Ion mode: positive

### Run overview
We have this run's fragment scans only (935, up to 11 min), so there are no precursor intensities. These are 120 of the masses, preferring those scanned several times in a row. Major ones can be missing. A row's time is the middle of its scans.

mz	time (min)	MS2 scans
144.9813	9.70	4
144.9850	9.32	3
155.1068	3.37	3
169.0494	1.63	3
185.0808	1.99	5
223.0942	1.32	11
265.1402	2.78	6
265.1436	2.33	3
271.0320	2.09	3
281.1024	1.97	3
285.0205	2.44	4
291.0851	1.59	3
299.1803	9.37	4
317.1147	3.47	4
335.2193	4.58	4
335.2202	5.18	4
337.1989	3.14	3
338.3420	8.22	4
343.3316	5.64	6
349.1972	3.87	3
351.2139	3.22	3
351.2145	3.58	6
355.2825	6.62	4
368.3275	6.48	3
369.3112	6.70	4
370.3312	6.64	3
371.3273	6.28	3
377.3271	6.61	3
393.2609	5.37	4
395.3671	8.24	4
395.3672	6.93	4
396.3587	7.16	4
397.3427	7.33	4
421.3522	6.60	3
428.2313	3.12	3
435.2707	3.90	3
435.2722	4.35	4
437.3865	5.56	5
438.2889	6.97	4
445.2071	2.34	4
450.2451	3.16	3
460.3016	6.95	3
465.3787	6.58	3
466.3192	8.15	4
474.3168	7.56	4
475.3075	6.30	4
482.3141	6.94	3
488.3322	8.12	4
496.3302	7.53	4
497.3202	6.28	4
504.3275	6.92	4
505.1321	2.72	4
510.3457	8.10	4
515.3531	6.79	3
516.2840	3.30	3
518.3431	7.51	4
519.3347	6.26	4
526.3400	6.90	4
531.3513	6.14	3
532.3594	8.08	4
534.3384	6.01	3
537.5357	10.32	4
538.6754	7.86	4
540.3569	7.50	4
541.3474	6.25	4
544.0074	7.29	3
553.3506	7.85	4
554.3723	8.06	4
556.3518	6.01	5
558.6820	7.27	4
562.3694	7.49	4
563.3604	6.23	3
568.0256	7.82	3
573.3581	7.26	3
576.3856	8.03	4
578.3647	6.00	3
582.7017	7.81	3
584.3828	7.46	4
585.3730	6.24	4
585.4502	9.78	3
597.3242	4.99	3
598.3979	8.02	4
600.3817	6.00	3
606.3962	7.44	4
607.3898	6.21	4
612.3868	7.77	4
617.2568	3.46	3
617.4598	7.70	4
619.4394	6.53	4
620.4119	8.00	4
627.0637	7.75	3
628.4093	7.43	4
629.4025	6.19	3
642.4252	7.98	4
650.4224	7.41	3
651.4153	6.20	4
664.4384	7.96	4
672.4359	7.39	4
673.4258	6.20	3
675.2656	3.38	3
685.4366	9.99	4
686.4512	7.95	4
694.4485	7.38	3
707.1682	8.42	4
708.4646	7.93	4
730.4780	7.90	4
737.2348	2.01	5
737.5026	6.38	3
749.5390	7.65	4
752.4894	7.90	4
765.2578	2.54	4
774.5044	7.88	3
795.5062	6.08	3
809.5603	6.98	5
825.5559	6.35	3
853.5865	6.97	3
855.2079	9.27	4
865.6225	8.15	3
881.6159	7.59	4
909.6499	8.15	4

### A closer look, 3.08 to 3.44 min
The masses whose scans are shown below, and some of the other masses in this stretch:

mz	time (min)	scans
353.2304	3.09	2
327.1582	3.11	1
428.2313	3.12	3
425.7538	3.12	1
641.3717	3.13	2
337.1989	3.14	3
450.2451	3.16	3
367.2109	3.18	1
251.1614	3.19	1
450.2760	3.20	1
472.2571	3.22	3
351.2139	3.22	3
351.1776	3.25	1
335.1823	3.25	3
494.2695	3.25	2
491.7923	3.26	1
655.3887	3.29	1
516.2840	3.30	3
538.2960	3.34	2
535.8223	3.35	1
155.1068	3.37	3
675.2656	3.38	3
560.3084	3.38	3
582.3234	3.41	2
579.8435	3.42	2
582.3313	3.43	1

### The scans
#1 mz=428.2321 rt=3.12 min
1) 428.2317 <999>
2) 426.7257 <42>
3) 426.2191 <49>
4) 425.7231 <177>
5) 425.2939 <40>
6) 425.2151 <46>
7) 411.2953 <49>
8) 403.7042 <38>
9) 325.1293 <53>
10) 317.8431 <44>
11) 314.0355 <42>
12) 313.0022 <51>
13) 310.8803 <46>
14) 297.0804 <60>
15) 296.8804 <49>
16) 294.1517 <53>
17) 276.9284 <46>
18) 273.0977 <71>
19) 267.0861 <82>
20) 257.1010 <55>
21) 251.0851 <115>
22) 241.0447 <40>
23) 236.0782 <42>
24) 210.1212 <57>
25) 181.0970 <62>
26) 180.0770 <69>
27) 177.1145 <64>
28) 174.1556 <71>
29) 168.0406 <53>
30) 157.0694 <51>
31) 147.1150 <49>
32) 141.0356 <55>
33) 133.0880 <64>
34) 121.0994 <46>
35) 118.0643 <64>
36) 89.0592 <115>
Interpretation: Low-mass fragments fit 118.0643 C8H8N+, 89.0592 C4H9O2+. Commonly read as 89.0592 (polyethylene glycol unit), though other structures fit. No confident formula. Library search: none.

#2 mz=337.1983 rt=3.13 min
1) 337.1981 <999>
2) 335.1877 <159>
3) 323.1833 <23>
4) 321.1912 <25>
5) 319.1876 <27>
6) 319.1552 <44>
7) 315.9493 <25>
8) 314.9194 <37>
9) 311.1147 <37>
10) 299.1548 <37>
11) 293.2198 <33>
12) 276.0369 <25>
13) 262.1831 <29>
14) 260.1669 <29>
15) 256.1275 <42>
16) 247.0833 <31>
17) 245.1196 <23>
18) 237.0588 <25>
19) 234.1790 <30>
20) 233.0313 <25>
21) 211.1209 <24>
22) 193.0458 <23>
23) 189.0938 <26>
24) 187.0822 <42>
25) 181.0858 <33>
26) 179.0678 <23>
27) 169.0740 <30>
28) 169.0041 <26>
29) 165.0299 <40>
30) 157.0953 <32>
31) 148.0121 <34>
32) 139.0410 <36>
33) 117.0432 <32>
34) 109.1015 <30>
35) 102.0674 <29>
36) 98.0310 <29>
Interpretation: Neutral losses: H2O to 319.1876. Low-mass fragments fit 109.1015 C8H13+. No confident formula. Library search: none.

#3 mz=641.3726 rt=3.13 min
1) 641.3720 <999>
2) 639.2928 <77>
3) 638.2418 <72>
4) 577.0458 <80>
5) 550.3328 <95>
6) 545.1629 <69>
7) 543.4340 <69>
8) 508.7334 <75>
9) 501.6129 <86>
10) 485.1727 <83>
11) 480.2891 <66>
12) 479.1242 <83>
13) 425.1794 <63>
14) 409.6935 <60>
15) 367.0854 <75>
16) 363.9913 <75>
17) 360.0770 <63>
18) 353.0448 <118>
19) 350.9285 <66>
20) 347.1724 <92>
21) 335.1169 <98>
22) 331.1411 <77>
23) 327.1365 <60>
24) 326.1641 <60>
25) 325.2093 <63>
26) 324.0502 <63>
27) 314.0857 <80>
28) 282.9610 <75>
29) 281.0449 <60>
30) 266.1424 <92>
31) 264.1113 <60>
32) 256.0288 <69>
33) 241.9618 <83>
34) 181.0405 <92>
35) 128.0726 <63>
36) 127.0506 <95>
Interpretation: Tentative composition C28H58NaO14+. Another ion of the same compound would help confirm this.

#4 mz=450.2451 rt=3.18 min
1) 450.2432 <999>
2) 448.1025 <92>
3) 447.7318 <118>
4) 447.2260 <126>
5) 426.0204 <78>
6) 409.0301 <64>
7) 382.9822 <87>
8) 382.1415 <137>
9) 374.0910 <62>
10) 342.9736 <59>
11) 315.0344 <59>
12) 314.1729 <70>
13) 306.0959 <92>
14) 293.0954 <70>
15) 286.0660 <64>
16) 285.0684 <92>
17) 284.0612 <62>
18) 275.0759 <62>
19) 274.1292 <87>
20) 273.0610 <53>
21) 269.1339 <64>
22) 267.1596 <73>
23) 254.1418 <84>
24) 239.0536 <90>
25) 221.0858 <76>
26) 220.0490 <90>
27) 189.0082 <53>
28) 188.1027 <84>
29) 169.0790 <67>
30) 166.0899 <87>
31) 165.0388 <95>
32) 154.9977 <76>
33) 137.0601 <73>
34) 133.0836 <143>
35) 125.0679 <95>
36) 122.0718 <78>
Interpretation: Tentative composition C22H37NNaO7+. Another ion of the same compound would help confirm this.

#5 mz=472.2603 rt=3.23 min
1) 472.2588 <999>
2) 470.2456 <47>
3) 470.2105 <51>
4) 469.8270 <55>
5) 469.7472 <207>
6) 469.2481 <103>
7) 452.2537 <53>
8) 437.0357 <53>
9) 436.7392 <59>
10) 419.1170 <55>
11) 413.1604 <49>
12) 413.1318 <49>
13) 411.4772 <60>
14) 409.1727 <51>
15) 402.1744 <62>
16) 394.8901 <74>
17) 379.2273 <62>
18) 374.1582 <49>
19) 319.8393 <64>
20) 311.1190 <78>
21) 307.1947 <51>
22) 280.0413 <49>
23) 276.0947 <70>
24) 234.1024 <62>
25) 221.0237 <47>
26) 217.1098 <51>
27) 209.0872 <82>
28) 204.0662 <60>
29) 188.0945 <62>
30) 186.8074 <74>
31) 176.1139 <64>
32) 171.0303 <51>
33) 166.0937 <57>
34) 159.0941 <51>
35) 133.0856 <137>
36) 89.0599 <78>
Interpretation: Neutral losses: HF to 452.2537. Low-mass fragments fit 133.0856 C6H13O3+, 89.0599 C4H9O2+. Commonly read as 133.0856 (polyethylene glycol unit), 89.0599 (polyethylene glycol unit), though other structures fit. No confident formula. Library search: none.

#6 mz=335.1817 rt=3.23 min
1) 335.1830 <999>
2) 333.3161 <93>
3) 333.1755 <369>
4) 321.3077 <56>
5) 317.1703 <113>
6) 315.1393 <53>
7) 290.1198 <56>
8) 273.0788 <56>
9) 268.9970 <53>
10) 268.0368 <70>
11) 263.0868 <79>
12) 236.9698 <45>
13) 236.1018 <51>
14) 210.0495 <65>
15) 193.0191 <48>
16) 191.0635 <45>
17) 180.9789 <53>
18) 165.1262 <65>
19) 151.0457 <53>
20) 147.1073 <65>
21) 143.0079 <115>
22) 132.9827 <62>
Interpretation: Tentative composition C17H28NaO5+. This scan alone may not settle the call.

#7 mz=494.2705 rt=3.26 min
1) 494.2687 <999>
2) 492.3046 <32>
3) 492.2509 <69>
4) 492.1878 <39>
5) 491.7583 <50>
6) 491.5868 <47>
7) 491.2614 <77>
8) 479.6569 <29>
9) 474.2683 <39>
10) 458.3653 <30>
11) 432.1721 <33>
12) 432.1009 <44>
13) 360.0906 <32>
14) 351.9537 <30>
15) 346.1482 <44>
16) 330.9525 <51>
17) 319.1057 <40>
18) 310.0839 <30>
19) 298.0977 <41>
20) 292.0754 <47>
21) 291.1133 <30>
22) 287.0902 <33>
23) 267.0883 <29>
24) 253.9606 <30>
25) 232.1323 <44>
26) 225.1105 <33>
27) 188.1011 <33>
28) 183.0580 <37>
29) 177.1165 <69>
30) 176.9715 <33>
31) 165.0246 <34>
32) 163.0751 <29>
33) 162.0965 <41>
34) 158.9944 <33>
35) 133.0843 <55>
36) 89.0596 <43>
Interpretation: Tentative composition C24H41NNaO8+. Another ion of the same compound would help confirm this.

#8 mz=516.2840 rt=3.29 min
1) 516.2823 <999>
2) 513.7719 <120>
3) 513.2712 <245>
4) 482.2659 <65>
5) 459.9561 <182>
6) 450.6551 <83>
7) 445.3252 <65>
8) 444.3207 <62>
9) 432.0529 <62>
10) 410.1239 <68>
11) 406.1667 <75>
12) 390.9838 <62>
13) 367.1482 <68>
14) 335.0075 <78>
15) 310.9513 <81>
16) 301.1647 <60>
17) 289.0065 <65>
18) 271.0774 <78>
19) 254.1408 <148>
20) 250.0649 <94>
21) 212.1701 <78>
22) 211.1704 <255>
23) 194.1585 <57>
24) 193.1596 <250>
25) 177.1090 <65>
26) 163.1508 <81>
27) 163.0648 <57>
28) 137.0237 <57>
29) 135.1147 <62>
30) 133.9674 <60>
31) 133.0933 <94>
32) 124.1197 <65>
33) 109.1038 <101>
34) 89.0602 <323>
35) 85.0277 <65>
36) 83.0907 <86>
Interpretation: Tentative composition C22H46NO10S+. This scan alone may not settle the call.

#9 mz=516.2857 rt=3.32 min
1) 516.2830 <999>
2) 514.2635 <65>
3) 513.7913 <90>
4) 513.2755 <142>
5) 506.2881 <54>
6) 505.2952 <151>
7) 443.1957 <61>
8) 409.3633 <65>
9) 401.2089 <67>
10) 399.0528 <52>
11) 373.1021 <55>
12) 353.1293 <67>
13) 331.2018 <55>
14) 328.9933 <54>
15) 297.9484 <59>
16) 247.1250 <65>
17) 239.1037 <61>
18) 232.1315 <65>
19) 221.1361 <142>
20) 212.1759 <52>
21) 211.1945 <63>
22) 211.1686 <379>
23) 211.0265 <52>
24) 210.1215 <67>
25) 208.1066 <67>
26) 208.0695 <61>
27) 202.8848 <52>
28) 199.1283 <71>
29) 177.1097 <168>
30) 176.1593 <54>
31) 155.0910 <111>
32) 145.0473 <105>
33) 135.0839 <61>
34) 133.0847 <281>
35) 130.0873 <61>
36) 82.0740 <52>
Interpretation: Tentative composition C22H46NO10S+. This scan alone may not settle the call.

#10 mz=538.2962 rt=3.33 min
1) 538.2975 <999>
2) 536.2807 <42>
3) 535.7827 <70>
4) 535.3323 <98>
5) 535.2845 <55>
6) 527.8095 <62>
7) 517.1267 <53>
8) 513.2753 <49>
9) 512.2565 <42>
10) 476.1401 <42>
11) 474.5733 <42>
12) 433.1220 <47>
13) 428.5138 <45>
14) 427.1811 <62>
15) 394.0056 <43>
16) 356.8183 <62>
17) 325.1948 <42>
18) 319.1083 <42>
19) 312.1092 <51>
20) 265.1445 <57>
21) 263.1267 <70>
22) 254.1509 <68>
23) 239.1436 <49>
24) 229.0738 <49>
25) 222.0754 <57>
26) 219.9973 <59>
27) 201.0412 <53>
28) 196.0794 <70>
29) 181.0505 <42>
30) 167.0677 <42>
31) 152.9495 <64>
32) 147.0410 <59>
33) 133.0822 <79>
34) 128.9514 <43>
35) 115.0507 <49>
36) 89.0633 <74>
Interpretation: Tentative composition C26H45NNaO9+. Another ion of the same compound would help confirm this.

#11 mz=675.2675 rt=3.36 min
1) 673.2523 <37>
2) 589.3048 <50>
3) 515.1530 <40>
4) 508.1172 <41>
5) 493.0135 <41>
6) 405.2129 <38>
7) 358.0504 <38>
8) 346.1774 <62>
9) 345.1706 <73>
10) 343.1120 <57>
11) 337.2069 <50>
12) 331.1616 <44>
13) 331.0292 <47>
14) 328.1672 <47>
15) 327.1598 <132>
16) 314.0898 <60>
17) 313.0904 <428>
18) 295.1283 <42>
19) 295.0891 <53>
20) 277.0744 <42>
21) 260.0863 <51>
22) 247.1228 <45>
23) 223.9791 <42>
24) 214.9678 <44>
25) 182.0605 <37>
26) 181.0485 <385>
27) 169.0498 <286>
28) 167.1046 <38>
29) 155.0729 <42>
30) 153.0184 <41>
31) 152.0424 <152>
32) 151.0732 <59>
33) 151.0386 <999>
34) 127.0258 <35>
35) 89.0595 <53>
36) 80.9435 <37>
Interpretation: [M+H]+ of C34H42O14; a weak lead is COc1cc(CC(CO)C(CO)Cc2ccc(OC3OC(COC(=O)c4ccc(O)c(OC)c4)C(O)C(O)C3O)c(OC)c2)ccc1O or something close to it. Confidence 0.52.
Peak formulas, by exact mass:
- 345.1706: C20H25O5+
- 343.1120: C26H15O+
- 331.0292: C12H11O11+
- 327.1598: C20H23O4+
- 313.0904: C14H17O8+
- 181.0485: C9H9O4+
- 169.0498: C8H9O4+
- 153.0184: C7H5O4+
- 151.0386: C8H7O3+
- 89.0595: C4H9O2+
Chance of each structure for C34H42O14 [M+H]+:
- COc1cc(CC(CO)C(CO)Cc2ccc(OC3OC(COC(=O)c4ccc(O)c(OC)c4)C(O)C(O)C3O)c(OC)c2)ccc1O 44%
- something else 56%

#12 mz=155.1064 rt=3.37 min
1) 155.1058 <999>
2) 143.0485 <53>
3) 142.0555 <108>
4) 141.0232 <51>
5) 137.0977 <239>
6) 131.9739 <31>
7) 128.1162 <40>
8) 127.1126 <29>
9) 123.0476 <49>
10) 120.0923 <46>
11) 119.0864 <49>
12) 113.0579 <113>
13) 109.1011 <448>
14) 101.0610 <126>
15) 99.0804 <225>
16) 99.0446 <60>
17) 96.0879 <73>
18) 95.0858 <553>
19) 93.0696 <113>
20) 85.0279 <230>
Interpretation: Likely formula C9H14O2 ([M+H]+, ion C9H15O2+). This scan alone may not settle the call. Confidence 0.93.
Peak formulas, by exact mass:
- 155.1058: C9H15O2+ precursor
- 109.1011: C8H13+ (loss of CH2O2)
- 99.0804: C6H11O+ (loss of C3H4O)
- 99.0446: C5H7O2+ (loss of C4H8)
- 95.0858: C7H11+ (loss of C2H4O2)
- 93.0696: C7H9+ (loss of C2H6O2)
- 85.0279: C4H5O2+ (loss of C5H10)

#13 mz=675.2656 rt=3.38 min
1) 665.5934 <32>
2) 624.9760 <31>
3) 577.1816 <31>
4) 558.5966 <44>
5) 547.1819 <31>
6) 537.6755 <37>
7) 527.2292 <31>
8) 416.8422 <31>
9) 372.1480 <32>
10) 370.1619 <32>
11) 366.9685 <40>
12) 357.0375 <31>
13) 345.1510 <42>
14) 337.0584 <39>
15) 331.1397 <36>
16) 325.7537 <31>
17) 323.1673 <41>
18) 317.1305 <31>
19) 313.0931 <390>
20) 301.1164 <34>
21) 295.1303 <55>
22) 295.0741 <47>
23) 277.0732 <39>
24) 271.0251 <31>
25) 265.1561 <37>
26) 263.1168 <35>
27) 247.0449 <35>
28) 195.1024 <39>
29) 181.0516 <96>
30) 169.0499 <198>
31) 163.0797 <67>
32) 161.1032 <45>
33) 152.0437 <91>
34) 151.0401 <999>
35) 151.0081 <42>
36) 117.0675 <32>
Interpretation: Composition C34H43O14+; not identified further. This scan alone may not settle the call.

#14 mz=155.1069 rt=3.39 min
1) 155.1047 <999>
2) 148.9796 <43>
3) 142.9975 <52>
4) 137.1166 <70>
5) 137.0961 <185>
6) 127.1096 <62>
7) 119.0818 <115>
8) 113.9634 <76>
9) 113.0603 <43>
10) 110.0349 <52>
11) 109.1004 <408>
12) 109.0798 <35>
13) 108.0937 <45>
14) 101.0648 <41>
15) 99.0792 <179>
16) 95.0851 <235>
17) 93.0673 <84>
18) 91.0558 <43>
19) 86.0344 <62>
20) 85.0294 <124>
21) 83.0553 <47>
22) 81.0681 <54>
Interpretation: Neutral losses: H2O to 137.0961, C3H6 to 113.0603, CH2O2 to 109.1004, C2H4O2 to 95.0851. Candidate ion formulas, none certain: C9H15O2+, score 0.86. Assuming C9H15O2+: fragment formulas: 137.0961 C9H13O+, 113.0603 C6H9O2+, 109.1004 C8H13+, 95.0851 C7H11+. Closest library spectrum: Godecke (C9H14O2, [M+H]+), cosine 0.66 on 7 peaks; too weak to name it.

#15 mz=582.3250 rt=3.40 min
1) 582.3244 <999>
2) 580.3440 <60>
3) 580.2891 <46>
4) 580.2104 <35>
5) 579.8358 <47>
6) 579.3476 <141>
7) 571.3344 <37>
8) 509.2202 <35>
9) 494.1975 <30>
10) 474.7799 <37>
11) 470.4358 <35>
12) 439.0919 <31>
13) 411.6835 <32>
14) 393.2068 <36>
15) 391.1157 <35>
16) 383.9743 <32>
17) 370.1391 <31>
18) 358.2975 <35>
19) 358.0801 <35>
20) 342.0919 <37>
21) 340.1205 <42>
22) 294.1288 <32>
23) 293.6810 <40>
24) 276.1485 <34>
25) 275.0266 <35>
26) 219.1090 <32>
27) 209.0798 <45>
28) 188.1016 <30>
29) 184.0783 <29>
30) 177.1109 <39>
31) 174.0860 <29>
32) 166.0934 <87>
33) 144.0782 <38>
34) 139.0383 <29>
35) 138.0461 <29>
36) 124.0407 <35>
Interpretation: Tentative composition C28H49NNaO10+. Another ion of the same compound would help confirm this.

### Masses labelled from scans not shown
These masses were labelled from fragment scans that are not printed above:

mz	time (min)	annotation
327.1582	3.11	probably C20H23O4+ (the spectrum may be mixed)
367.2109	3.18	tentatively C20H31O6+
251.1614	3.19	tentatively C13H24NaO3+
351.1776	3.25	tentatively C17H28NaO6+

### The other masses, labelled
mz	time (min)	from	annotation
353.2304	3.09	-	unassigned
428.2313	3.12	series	likely an ethoxylated polymer, one of a series 44.026 Da apart in neutral mass
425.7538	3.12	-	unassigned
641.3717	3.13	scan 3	tentatively C28H58NaO14+
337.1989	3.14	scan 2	unassigned
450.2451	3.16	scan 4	tentatively C22H37NNaO7+, in a PEG-type series, so probably a contaminant
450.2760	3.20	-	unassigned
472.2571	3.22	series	likely an ethoxylated polymer, one of a series 44.026 Da apart in neutral mass
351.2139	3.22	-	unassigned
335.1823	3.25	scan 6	tentatively C17H28NaO5+
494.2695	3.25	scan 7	tentatively C24H41NNaO8+, in a PEG-type series, so probably a contaminant
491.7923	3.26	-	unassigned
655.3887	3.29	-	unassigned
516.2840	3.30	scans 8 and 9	tentatively C22H46NO10S+, in a PEG-type series, so probably a contaminant
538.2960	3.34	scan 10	tentatively C26H45NNaO9+, in a PEG-type series, so probably a contaminant
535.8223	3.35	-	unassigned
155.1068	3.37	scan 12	probably C9H14O2 [M+H]+
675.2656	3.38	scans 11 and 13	tentatively COc1cc(CC(CO)C(CO)Cc2ccc(OC3OC(COC(=O)c4ccc(O)c(OC)c4)C(O)C(O)C3O)c(OC)c2)ccc1O or an isomer, C34H42O14 [M+H]+
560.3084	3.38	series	likely an ethoxylated polymer, one of a series 44.026 Da apart in neutral mass
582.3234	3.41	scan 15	tentatively C28H49NNaO10+, in a PEG-type series, so probably a contaminant
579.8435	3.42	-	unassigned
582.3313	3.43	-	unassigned